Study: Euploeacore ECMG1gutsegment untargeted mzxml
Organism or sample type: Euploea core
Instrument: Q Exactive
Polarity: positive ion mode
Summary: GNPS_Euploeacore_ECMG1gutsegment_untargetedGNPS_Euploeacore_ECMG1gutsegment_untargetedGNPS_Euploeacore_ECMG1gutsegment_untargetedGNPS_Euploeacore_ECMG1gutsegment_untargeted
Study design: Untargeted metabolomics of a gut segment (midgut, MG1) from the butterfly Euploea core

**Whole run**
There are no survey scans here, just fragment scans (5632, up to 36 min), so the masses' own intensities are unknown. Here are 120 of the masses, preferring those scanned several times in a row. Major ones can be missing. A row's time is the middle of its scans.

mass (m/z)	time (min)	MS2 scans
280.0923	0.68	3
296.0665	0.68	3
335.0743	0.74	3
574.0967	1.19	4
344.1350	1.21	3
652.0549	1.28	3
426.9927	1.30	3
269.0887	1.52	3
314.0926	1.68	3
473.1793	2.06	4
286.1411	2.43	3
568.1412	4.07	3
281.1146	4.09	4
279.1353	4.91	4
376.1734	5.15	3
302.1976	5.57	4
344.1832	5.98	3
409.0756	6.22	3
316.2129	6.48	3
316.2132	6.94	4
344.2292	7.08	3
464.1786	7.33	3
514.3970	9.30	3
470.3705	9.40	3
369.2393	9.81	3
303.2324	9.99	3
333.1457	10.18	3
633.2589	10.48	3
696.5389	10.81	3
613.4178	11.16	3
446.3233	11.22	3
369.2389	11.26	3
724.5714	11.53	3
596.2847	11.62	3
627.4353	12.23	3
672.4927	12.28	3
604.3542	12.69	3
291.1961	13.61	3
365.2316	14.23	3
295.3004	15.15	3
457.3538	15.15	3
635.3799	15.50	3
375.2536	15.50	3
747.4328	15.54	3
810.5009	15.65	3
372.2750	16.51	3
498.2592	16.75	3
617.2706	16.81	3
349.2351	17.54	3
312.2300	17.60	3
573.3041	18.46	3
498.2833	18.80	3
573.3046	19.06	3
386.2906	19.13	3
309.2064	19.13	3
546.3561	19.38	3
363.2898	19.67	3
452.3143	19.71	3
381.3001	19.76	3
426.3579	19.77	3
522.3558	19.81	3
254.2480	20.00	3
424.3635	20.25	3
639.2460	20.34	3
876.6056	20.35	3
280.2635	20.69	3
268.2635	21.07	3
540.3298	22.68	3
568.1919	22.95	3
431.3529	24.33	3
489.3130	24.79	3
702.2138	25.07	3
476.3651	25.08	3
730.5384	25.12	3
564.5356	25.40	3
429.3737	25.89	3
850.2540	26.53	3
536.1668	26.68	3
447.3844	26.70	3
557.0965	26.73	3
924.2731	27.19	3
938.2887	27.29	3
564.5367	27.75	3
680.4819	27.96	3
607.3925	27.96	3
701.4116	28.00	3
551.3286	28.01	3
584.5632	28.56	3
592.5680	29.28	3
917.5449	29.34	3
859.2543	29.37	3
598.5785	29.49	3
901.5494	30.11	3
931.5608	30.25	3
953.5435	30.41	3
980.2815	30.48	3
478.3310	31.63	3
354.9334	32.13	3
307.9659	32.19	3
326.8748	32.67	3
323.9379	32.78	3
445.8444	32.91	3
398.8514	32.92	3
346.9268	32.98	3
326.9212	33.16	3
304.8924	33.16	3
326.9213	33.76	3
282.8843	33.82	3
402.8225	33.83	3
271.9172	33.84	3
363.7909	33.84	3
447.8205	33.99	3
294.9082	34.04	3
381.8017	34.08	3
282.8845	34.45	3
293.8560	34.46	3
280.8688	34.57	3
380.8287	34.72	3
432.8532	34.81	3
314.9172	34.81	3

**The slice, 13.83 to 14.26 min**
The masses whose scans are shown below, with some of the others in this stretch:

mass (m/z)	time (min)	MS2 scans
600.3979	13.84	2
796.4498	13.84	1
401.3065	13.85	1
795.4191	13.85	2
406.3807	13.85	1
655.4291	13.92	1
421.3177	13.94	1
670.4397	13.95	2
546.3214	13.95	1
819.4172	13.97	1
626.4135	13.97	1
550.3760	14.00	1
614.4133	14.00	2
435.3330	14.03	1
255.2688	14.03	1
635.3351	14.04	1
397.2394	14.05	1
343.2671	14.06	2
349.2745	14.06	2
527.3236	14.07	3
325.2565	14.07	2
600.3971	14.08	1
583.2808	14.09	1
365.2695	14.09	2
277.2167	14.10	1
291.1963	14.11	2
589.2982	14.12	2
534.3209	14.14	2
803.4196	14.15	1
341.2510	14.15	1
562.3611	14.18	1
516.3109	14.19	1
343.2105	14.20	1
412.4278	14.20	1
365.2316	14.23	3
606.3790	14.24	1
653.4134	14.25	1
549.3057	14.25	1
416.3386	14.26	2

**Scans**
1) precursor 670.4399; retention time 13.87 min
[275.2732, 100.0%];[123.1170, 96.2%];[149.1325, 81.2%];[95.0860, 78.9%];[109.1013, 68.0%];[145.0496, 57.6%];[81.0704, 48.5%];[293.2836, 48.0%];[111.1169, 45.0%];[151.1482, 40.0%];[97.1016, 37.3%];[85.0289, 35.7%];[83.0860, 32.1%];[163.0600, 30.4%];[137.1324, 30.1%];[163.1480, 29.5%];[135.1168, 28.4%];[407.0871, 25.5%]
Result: Ion C32H64NO13+, likely [M+NH4]+ of C32H60O13; structure open.
Peaks: 293.2836 = C20H37O+; 275.2732 = C20H35+; 163.1480 = C12H19+; 163.0600 = C6H11O5+; 151.1482 = C11H19+; 149.1325 = C11H17+; 145.0496 = C6H9O4+; 137.1324 = C10H17+; 135.1168 = C10H15+; 123.1170 = C9H15+; 111.1169 = C8H15+; 109.1013 = C8H13+; 97.1016 = C7H13+; 95.0860 = C7H11+; 85.0289 = C4H5O2+; 83.0860 = C6H11+; 81.0704 = C6H9+

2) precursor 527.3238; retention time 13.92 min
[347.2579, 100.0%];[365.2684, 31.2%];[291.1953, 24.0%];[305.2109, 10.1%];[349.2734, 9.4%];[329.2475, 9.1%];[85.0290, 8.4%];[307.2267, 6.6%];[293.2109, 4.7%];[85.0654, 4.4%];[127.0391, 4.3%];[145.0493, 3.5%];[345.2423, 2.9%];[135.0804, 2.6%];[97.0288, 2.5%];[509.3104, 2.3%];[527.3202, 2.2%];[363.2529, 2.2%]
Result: Ion formula probably C28H47O9+.
Peaks: 527.3202 = C28H47O9+ (precursor); 365.2684 = C22H37O4+; 349.2734 = C22H37O3+; 347.2579 = C22H35O3+; 329.2475 = C22H33O2+; 307.2267 = C19H31O3+; 305.2109 = C19H29O3+; 293.2109 = C18H29O3+; 291.1953 = C18H27O3+; 127.0391 = C6H7O3+; 85.0654 = C5H9O+; 85.0290 = C4H5O2+

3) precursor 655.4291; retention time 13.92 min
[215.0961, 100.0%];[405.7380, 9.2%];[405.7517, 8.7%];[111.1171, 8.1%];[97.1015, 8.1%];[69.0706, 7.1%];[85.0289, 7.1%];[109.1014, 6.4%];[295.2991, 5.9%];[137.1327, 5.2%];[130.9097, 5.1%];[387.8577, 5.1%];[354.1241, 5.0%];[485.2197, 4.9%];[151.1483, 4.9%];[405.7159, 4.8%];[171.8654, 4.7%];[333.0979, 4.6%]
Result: By mass alone: 137.1327 C10H17+, 111.1171 C8H15+, 109.1014 C8H13+, 97.1015 C7H13+, 85.0289 C4H5O2+, 69.0706 C5H9+.

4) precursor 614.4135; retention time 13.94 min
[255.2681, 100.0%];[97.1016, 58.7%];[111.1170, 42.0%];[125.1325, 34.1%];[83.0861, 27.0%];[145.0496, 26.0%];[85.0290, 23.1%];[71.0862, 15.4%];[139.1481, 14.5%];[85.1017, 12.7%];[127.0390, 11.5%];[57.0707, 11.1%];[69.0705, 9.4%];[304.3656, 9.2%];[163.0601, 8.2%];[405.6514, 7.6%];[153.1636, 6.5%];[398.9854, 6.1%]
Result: By mass alone: 153.1636 C11H21+, 139.1481 C10H19+, 125.1325 C9H17+, 111.1170 C8H15+, 97.1016 C7H13+, 85.1017 C6H13+, 85.0290 C4H5O2+, 83.0861 C6H11+, 71.0862 C5H11+, 69.0705 C5H9+, 57.0707 C4H9+.

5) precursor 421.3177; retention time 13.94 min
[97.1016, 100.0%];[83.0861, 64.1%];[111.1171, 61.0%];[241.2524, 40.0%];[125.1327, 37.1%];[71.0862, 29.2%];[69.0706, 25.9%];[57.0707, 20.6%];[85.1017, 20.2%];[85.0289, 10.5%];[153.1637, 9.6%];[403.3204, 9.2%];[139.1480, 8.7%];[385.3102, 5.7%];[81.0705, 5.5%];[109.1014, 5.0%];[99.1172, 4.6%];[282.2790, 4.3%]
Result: By mass alone: 153.1637 C11H21+, 139.1480 C10H19+, 125.1327 C9H17+, 111.1171 C8H15+, 109.1014 C8H13+, 97.1016 C7H13+, 85.1017 C6H13+, 85.0289 C4H5O2+, 83.0861 C6H11+, 81.0705 C6H9+, 71.0862 C5H11+, 69.0706 C5H9+, 57.0707 C4H9+. Tentative formulas, best first: C23H41N4O3+ 0.50; C22H45O7+ 0.28.

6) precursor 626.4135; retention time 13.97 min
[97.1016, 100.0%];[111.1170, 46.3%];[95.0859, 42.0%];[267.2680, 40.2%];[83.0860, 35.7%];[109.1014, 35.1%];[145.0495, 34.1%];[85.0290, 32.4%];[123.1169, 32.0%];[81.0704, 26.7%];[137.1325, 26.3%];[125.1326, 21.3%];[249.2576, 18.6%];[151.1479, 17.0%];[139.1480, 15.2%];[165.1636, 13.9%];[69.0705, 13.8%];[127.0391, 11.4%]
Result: By mass alone: 165.1636 C12H21+, 151.1479 C11H19+, 139.1480 C10H19+, 137.1325 C10H17+, 125.1326 C9H17+, 123.1169 C9H15+, 111.1170 C8H15+, 109.1014 C8H13+, 97.1016 C7H13+, 95.0859 C7H11+, 85.0290 C4H5O2+, 83.0860 C6H11+, 81.0704 C6H9+, 69.0705 C5H9+. Tentative formulas, best first: C30H60NO12+ 0.31.

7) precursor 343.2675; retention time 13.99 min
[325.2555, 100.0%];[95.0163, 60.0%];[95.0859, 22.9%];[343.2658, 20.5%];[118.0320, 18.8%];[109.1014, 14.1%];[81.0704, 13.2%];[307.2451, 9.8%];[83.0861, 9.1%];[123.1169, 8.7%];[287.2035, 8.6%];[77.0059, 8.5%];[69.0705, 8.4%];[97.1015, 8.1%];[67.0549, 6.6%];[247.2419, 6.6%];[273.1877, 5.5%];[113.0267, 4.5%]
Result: Ion C20H39O2S+, likely [M+H]+ of C20H38O2S; structure open.
Structure candidates for C20H38O2S [M+H]+, most likely first: CCCCCC=CCC=CCCCCCCCCS(=O)CCO (in silico): 18%; something else: 82%
Peaks: 343.2658 = C20H39O2S+ (precursor); 325.2555 = C20H37OS+ (loss of H2O); 307.2451 = C20H35S+ (loss of 2 H2O); 287.2035 = C16H31O2S+ (loss of C4H8); 273.1877 = C15H29O2S+ (loss of C5H10); 247.2419 = C18H31+; 123.1169 = C9H15+; 109.1014 = C8H13+; 97.1015 = C7H13+; 95.0859 = C7H11+; 95.0163 = C2H7O2S+; 83.0861 = C6H11+; 81.0704 = C6H9+; 77.0059 = C2H5OS+; 69.0705 = C5H9+; 67.0549 = C5H7+

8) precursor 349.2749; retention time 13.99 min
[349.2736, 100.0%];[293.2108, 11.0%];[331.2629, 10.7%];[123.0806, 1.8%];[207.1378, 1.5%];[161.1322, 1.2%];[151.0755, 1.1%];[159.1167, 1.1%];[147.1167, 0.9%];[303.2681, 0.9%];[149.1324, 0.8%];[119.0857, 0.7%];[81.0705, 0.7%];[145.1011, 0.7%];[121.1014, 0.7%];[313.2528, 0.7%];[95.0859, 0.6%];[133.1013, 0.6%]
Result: The ion is C22H37O3+.
Peaks: 349.2736 = C22H37O3+ (precursor); 331.2629 = C22H35O2+ (loss of H2O); 313.2528 = C22H33O+ (loss of 2 H2O); 303.2681 = C21H35O+ (loss of CH2O2); 293.2108 = C18H29O3+ (loss of C4H8); 207.1378 = C13H19O2+; 161.1322 = C12H17+; 159.1167 = C12H15+; 151.0755 = C9H11O2+; 149.1324 = C11H17+; 147.1167 = C11H15+; 145.1011 = C11H13+; 133.1013 = C10H13+; 123.0806 = C8H11O+; 121.1014 = C9H13+; 119.0857 = C9H11+; 95.0859 = C7H11+; 81.0705 = C6H9+

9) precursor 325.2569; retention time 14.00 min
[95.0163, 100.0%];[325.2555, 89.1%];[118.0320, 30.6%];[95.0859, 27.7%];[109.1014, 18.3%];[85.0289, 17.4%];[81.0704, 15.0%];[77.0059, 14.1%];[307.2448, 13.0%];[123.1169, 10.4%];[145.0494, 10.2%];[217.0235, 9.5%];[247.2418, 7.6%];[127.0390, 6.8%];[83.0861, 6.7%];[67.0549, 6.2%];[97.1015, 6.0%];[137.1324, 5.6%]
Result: Ion formula probably C20H37OS+. This ion alone may not settle the call.

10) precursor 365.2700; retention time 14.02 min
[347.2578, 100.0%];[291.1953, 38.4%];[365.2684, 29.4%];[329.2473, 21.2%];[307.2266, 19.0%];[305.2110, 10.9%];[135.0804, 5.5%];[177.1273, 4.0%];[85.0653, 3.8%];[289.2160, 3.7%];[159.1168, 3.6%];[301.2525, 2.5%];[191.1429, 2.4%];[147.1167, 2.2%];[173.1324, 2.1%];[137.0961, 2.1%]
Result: The ion is C22H37O4+.
Peaks: 365.2684 = C22H37O4+ (precursor); 347.2578 = C22H35O3+ (loss of H2O); 329.2473 = C22H33O2+ (loss of 2 H2O); 307.2266 = C19H31O3+ (loss of C3H6O); 305.2110 = C19H29O3+ (loss of C3H8O); 291.1953 = C18H27O3+ (loss of C4H10O); 135.0804 = C9H11O+

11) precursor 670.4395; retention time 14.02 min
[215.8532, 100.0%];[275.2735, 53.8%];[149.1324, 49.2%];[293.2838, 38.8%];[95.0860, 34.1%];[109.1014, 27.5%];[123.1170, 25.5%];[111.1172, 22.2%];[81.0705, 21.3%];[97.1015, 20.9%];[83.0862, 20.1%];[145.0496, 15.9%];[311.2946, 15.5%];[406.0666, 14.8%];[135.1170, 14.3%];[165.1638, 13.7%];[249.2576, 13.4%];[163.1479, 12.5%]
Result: Ion C32H64NO13+, likely [M+NH4]+ of C32H60O13; structure open.
Peaks: 311.2946 = C20H39O2+; 293.2838 = C20H37O+; 275.2735 = C20H35+; 249.2576 = C18H33+; 165.1638 = C12H21+; 163.1479 = C12H19+; 149.1324 = C11H17+; 145.0496 = C6H9O4+; 135.1170 = C10H15+; 123.1170 = C9H15+; 111.1172 = C8H15+; 109.1014 = C8H13+; 97.1015 = C7H13+; 95.0860 = C7H11+; 83.0862 = C6H11+; 81.0705 = C6H9+

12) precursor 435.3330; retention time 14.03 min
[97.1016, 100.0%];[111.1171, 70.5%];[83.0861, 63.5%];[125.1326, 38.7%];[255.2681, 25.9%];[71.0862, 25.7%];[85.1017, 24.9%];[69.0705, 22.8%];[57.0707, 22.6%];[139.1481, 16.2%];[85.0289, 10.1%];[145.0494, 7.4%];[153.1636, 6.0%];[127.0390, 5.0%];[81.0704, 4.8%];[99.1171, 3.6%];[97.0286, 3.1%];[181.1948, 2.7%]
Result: Losses from the precursor: C6H12O6 to 255.2681. Tentative formulas, best first: C23H47O7+ 0.51; C24H43N4O3+ 0.47. If right, neutral C23H46O7, [M+H]+. Assuming C23H47O7+: fragment formulas: 255.2681 C17H35O+, 153.1636 C11H21+, 145.0494 C6H9O4+, 139.1481 C10H19+, 127.0390 C6H7O3+, 125.1326 C9H17+, 111.1171 C8H15+, 97.1016 C7H13+, 85.1017 C6H13+, 85.0289 C4H5O2+, 83.0861 C6H11+, 81.0704 C6H9+, 71.0862 C5H11+, 69.0705 C5H9+, 57.0707 C4H9+.

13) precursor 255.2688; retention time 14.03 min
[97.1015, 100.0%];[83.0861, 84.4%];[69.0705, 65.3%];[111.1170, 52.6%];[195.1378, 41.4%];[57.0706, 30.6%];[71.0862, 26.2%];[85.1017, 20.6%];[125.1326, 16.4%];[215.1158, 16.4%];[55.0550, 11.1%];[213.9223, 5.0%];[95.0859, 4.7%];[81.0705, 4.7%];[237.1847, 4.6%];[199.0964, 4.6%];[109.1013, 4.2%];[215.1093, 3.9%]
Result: The ion is C17H35O+.
Peaks: 125.1326 = C9H17+; 111.1170 = C8H15+; 109.1013 = C8H13+; 97.1015 = C7H13+; 95.0859 = C7H11+; 85.1017 = C6H13+; 83.0861 = C6H11+; 81.0705 = C6H9+; 71.0862 = C5H11+; 69.0705 = C5H9+; 57.0706 = C4H9+; 55.0550 = C4H7+

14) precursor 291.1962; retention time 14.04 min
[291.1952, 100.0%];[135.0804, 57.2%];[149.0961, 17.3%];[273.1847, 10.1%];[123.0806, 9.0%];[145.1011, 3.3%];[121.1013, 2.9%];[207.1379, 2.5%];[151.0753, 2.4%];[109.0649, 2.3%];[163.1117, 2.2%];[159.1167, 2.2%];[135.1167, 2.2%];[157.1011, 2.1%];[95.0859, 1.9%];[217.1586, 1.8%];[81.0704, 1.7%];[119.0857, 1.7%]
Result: The ion is C18H27O3+.
Peaks: 291.1952 = C18H27O3+ (precursor); 273.1847 = C18H25O2+ (loss of H2O); 207.1379 = C13H19O2+ (loss of C5H8O); 151.0753 = C9H11O2+; 149.0961 = C10H13O+; 145.1011 = C11H13+; 135.0804 = C9H11O+; 123.0806 = C8H11O+; 121.1013 = C9H13+; 109.0649 = C7H9O+

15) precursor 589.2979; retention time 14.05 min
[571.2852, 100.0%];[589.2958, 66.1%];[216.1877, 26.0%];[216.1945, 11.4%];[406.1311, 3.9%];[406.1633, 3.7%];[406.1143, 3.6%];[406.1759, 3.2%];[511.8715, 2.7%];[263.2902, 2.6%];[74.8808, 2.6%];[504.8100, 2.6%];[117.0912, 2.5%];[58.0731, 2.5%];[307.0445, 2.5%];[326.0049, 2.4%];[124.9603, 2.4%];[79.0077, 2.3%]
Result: C27H36F3N10O2+ fits the precursor's mass; [M+H]+ of C27H35F3N10O2. Structure not assigned.
Peaks: 589.2958 = C27H36F3N10O2+ (precursor); 571.2852 = C27H34F3N10O+ (loss of H2O); 216.1877 = C11H23FN3+

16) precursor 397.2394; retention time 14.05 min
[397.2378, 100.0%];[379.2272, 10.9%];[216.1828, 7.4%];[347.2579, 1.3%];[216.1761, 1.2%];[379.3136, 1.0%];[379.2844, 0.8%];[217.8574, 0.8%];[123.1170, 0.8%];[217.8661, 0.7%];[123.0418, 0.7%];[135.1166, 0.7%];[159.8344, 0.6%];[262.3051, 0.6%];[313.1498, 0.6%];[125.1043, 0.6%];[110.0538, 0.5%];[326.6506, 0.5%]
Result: By mass alone: 135.1166 C10H15+, 123.1170 C9H15+.

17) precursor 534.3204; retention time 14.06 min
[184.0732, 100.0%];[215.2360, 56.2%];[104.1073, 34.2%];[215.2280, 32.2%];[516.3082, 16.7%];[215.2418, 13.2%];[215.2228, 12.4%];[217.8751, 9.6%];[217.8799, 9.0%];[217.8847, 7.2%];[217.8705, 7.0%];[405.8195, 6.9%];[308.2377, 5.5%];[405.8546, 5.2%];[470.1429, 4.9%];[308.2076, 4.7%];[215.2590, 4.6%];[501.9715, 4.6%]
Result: The ion is C26H49NO8P+. Class: Glycerophospholipids.
Peaks: 516.3082 = C26H47NO7P+ (loss of H2O); 184.0732 = C5H15NO4P+; 104.1073 = C5H14NO+

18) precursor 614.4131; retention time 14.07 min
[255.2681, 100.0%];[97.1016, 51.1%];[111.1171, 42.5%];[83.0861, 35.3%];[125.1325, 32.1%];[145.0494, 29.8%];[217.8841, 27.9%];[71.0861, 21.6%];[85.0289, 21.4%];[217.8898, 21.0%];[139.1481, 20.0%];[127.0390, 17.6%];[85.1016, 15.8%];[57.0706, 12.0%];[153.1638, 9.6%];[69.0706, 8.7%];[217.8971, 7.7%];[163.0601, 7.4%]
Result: By mass alone: 153.1638 C11H21+, 139.1481 C10H19+, 125.1325 C9H17+, 111.1171 C8H15+, 97.1016 C7H13+, 85.1016 C6H13+, 85.0289 C4H5O2+, 83.0861 C6H11+, 71.0861 C5H11+, 69.0706 C5H9+, 57.0706 C4H9+. Tentative formulas, best first: C29H60NO12+ 0.14.

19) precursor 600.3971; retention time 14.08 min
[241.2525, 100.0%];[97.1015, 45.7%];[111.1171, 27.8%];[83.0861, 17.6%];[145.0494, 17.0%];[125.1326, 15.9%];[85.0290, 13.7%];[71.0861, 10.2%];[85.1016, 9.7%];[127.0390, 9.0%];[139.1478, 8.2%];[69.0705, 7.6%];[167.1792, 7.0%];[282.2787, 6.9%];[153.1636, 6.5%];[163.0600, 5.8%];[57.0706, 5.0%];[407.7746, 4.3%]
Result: By mass alone: 167.1792 C12H23+, 153.1636 C11H21+, 139.1478 C10H19+, 125.1326 C9H17+, 111.1171 C8H15+, 97.1015 C7H13+, 85.1016 C6H13+, 85.0290 C4H5O2+, 83.0861 C6H11+, 71.0861 C5H11+, 69.0705 C5H9+. Tentative formulas, best first: C28H58NO12+ 0.47.

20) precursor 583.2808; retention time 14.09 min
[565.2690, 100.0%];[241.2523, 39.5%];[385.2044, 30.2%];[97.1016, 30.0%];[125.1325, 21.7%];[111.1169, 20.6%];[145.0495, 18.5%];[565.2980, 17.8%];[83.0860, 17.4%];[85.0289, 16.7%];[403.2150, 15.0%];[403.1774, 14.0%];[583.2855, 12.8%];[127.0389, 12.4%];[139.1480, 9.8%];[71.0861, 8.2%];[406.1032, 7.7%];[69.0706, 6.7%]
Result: Losses from the precursor: H2O to 565.2690. Tentative formulas, best first: C35H39N2O6+ 0.64; C31H45NaO7P+ 0.11. If right, neutral C35H38N2O6, [M+H]+. Assuming C35H39N2O6+: assigned ions: 565.2690 C35H37N2O5+, 145.0495 C6H9O4+, 139.1480 C10H19+, 127.0389 C6H7O3+, 125.1325 C9H17+, 111.1169 C8H15+, 97.1016 C7H13+, 85.0289 C4H5O2+, 83.0860 C6H11+, 71.0861 C5H11+, 69.0706 C5H9+.

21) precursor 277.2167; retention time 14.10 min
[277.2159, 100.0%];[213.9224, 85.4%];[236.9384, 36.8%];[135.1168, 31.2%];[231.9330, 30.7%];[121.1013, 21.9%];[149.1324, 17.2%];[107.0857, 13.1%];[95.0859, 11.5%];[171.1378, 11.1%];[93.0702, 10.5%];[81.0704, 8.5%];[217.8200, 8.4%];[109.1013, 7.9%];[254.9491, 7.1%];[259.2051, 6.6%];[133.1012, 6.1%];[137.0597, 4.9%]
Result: The ion is C18H29O2+.

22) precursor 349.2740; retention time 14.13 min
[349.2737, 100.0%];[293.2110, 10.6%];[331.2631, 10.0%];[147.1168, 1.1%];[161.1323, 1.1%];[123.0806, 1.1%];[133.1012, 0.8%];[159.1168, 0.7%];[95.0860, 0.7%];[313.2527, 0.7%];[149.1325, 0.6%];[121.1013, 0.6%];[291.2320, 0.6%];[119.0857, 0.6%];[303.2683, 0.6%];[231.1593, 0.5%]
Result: The ion is C22H37O3+.
Structure candidates for C22H36O3 [M+H]+, most likely first: CC(=O)OC1CCC2(C)C(CCC3C2CCC2(C)C3CCC2(C)O)C1: 16%; CCCC=Cc1oc(CCCCCCCCCCC(=O)O)c(C)c1C: 10%; something else: 74%
Peaks: 349.2737 = C22H37O3+ (precursor); 331.2631 = C22H35O2+ (loss of H2O); 313.2527 = C22H33O+ (loss of 2 H2O); 303.2683 = C21H35O+ (loss of CH2O2); 293.2110 = C18H29O3+ (loss of C4H8); 291.2320 = C19H31O2+ (loss of C3H6O); 161.1323 = C12H17+; 159.1168 = C12H15+; 149.1325 = C11H17+; 147.1168 = C11H15+; 133.1012 = C10H13+; 123.0806 = C8H11O+; 121.1013 = C9H13+; 119.0857 = C9H11+; 95.0860 = C7H11+

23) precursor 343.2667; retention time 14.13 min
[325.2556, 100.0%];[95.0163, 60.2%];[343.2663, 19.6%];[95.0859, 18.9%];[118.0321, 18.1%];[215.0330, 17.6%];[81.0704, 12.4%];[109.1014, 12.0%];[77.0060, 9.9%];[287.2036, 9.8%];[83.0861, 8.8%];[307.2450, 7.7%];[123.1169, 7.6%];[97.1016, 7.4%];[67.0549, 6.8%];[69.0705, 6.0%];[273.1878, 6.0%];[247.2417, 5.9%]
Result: Ion C20H39O2S+, likely [M+H]+ of C20H38O2S; structure open.
Structure candidates for C20H38O2S [M+H]+, most likely first: CCCCCC=CCC=CCCCCCCCCS(=O)CCO (in silico): 18%; something else: 82%
Peaks: 343.2663 = C20H39O2S+ (precursor); 325.2556 = C20H37OS+ (loss of H2O); 307.2450 = C20H35S+ (loss of 2 H2O); 287.2036 = C16H31O2S+ (loss of C4H8); 273.1878 = C15H29O2S+ (loss of C5H10); 247.2417 = C18H31+; 123.1169 = C9H15+; 109.1014 = C8H13+; 97.1016 = C7H13+; 95.0859 = C7H11+; 95.0163 = C2H7O2S+; 83.0861 = C6H11+; 81.0704 = C6H9+; 77.0060 = C2H5OS+; 69.0705 = C5H9+; 67.0549 = C5H7+

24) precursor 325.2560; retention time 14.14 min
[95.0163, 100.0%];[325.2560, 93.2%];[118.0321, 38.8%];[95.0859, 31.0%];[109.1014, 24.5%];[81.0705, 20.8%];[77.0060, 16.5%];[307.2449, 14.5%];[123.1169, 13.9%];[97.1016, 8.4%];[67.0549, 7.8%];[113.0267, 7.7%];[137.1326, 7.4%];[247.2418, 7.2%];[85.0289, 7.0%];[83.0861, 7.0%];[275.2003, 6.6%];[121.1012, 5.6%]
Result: Ion formula probably C20H37OS+. This ion alone may not settle the call.

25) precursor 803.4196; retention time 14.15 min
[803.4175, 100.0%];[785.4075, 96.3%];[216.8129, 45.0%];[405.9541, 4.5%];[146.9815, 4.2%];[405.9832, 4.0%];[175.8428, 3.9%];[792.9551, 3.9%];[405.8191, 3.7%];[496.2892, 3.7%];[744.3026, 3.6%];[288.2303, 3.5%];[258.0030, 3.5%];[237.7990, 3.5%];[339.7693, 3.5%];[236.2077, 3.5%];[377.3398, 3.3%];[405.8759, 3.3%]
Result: Ion formula probably C41H64NaO14+.
Peaks: 803.4175 = C41H64NaO14+ (precursor); 785.4075 = C41H62NaO13+ (loss of H2O)

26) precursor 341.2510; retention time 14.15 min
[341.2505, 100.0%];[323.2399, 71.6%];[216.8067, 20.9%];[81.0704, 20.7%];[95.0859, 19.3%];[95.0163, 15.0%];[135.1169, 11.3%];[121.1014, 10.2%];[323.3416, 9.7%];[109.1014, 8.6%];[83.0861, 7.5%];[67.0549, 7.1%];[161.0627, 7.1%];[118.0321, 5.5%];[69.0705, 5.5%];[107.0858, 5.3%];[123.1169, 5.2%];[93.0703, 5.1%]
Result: Losses from the precursor: H2O to 323.2399. Tentative formulas, best first: C20H37O2S+ 0.76. Assuming C20H37O2S+: fragment formulas: 323.2399 C20H35OS+, 161.0627 C7H13O2S+, 135.1169 C10H15+, 123.1169 C9H15+, 121.1014 C9H13+, 109.1014 C8H13+, 107.0858 C8H11+, 95.0859 C7H11+, 95.0163 C2H7O2S+, 93.0703 C7H9+, 83.0861 C6H11+, 81.0704 C6H9+, 69.0705 C5H9+, 67.0549 C5H7+.

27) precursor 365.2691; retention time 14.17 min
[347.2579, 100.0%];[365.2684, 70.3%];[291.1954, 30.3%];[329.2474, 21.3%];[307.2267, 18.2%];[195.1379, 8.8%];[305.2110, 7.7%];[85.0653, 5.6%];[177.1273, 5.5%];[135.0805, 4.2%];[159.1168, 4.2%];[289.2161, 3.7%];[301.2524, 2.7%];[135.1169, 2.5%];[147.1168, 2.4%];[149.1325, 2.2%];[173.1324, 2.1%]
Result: The ion is C22H37O4+.
Peaks: 365.2684 = C22H37O4+ (precursor); 347.2579 = C22H35O3+ (loss of H2O); 329.2474 = C22H33O2+ (loss of 2 H2O); 307.2267 = C19H31O3+ (loss of C3H6O); 305.2110 = C19H29O3+ (loss of C3H8O); 291.1954 = C18H27O3+ (loss of C4H10O); 195.1379 = C12H19O2+; 177.1273 = C12H17O+; 159.1168 = C12H15+; 135.0805 = C9H11O+; 85.0653 = C5H9O+

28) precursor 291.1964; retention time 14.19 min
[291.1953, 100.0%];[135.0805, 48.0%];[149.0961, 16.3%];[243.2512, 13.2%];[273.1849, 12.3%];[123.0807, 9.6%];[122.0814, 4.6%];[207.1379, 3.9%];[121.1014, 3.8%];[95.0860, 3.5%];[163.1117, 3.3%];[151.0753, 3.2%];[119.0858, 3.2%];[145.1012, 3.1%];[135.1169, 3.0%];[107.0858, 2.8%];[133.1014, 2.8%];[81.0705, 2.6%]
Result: The ion is C18H27O3+.
Peaks: 291.1953 = C18H27O3+ (precursor); 273.1849 = C18H25O2+ (loss of H2O); 207.1379 = C13H19O2+ (loss of C5H8O); 163.1117 = C11H15O+; 151.0753 = C9H11O2+; 149.0961 = C10H13O+; 145.1012 = C11H13+; 135.1169 = C10H15+; 135.0805 = C9H11O+; 133.1014 = C10H13+; 123.0807 = C8H11O+; 121.1014 = C9H13+; 119.0858 = C9H11+; 107.0858 = C8H11+; 95.0860 = C7H11+; 81.0705 = C6H9+

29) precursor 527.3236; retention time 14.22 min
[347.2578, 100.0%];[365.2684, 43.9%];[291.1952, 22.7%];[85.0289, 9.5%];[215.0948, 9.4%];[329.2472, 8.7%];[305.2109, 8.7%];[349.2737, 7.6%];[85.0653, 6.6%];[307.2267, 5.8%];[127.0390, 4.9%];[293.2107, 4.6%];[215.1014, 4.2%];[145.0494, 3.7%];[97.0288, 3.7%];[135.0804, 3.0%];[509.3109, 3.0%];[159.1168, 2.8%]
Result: Ion formula probably C28H47O9+.
Peaks: 365.2684 = C22H37O4+; 349.2737 = C22H37O3+; 347.2578 = C22H35O3+; 329.2472 = C22H33O2+; 307.2267 = C19H31O3+; 305.2109 = C19H29O3+; 293.2107 = C18H29O3+; 291.1952 = C18H27O3+; 127.0390 = C6H7O3+; 85.0653 = C5H9O+; 85.0289 = C4H5O2+

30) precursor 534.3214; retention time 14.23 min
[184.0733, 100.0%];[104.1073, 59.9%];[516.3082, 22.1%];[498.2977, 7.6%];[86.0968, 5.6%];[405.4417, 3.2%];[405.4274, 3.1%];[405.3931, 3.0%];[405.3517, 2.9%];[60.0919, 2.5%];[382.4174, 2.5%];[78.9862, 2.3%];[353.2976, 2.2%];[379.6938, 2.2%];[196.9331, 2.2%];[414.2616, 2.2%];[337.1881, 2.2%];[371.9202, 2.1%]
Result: Likely the lipid PC 18:2 (C26H48NO8P, [M+H]+).
Peaks: 516.3082 = C26H47NO7P+ (loss of H2O); 498.2977 = C26H45NO6P+ (loss of 2 H2O); 184.0733 = C5H15NO4P+; 104.1073 = C5H14NO+; 86.0968 = C5H12N+

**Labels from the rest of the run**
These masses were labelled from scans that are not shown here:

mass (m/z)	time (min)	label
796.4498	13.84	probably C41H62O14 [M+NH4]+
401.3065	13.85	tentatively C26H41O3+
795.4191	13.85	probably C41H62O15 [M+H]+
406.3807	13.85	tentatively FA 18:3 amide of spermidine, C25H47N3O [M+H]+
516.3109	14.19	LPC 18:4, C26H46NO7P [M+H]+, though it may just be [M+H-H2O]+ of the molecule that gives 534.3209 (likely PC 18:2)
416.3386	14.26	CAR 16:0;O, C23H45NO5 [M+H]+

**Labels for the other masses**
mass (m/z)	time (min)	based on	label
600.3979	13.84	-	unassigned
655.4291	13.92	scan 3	unassigned
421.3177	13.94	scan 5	unassigned
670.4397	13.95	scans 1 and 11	probably C32H60O13 [M+NH4]+
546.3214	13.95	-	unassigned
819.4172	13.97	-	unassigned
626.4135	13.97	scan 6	unassigned
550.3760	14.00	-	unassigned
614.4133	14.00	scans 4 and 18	unassigned
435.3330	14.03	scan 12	unassigned
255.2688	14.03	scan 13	C17H35O+
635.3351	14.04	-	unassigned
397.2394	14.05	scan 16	unassigned
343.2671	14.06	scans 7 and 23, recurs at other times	probably C20H38O2S [M+H]+ (perhaps background, or a peak's tail)
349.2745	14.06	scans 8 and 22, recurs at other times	C22H37O3+ (perhaps background, or a peak's tail)
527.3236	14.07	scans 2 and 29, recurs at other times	tentatively C28H47O9+ (perhaps background, or a peak's tail)
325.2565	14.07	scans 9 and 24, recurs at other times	tentatively C20H37OS+ (perhaps background, or a peak's tail)
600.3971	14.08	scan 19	unassigned
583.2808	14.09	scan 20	unassigned
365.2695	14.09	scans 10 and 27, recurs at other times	C22H37O4+ (perhaps background, or a peak's tail)
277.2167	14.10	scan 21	probably C18H29O2+
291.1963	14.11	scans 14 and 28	C18H27O3+
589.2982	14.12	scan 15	probably C27H35F3N10O2 [M+H]+
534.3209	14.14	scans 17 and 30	likely PC 18:2, C26H48NO8P [M+H]+
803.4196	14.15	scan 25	tentatively C41H64NaO14+
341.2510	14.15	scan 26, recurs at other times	unassigned (perhaps background, or a peak's tail)
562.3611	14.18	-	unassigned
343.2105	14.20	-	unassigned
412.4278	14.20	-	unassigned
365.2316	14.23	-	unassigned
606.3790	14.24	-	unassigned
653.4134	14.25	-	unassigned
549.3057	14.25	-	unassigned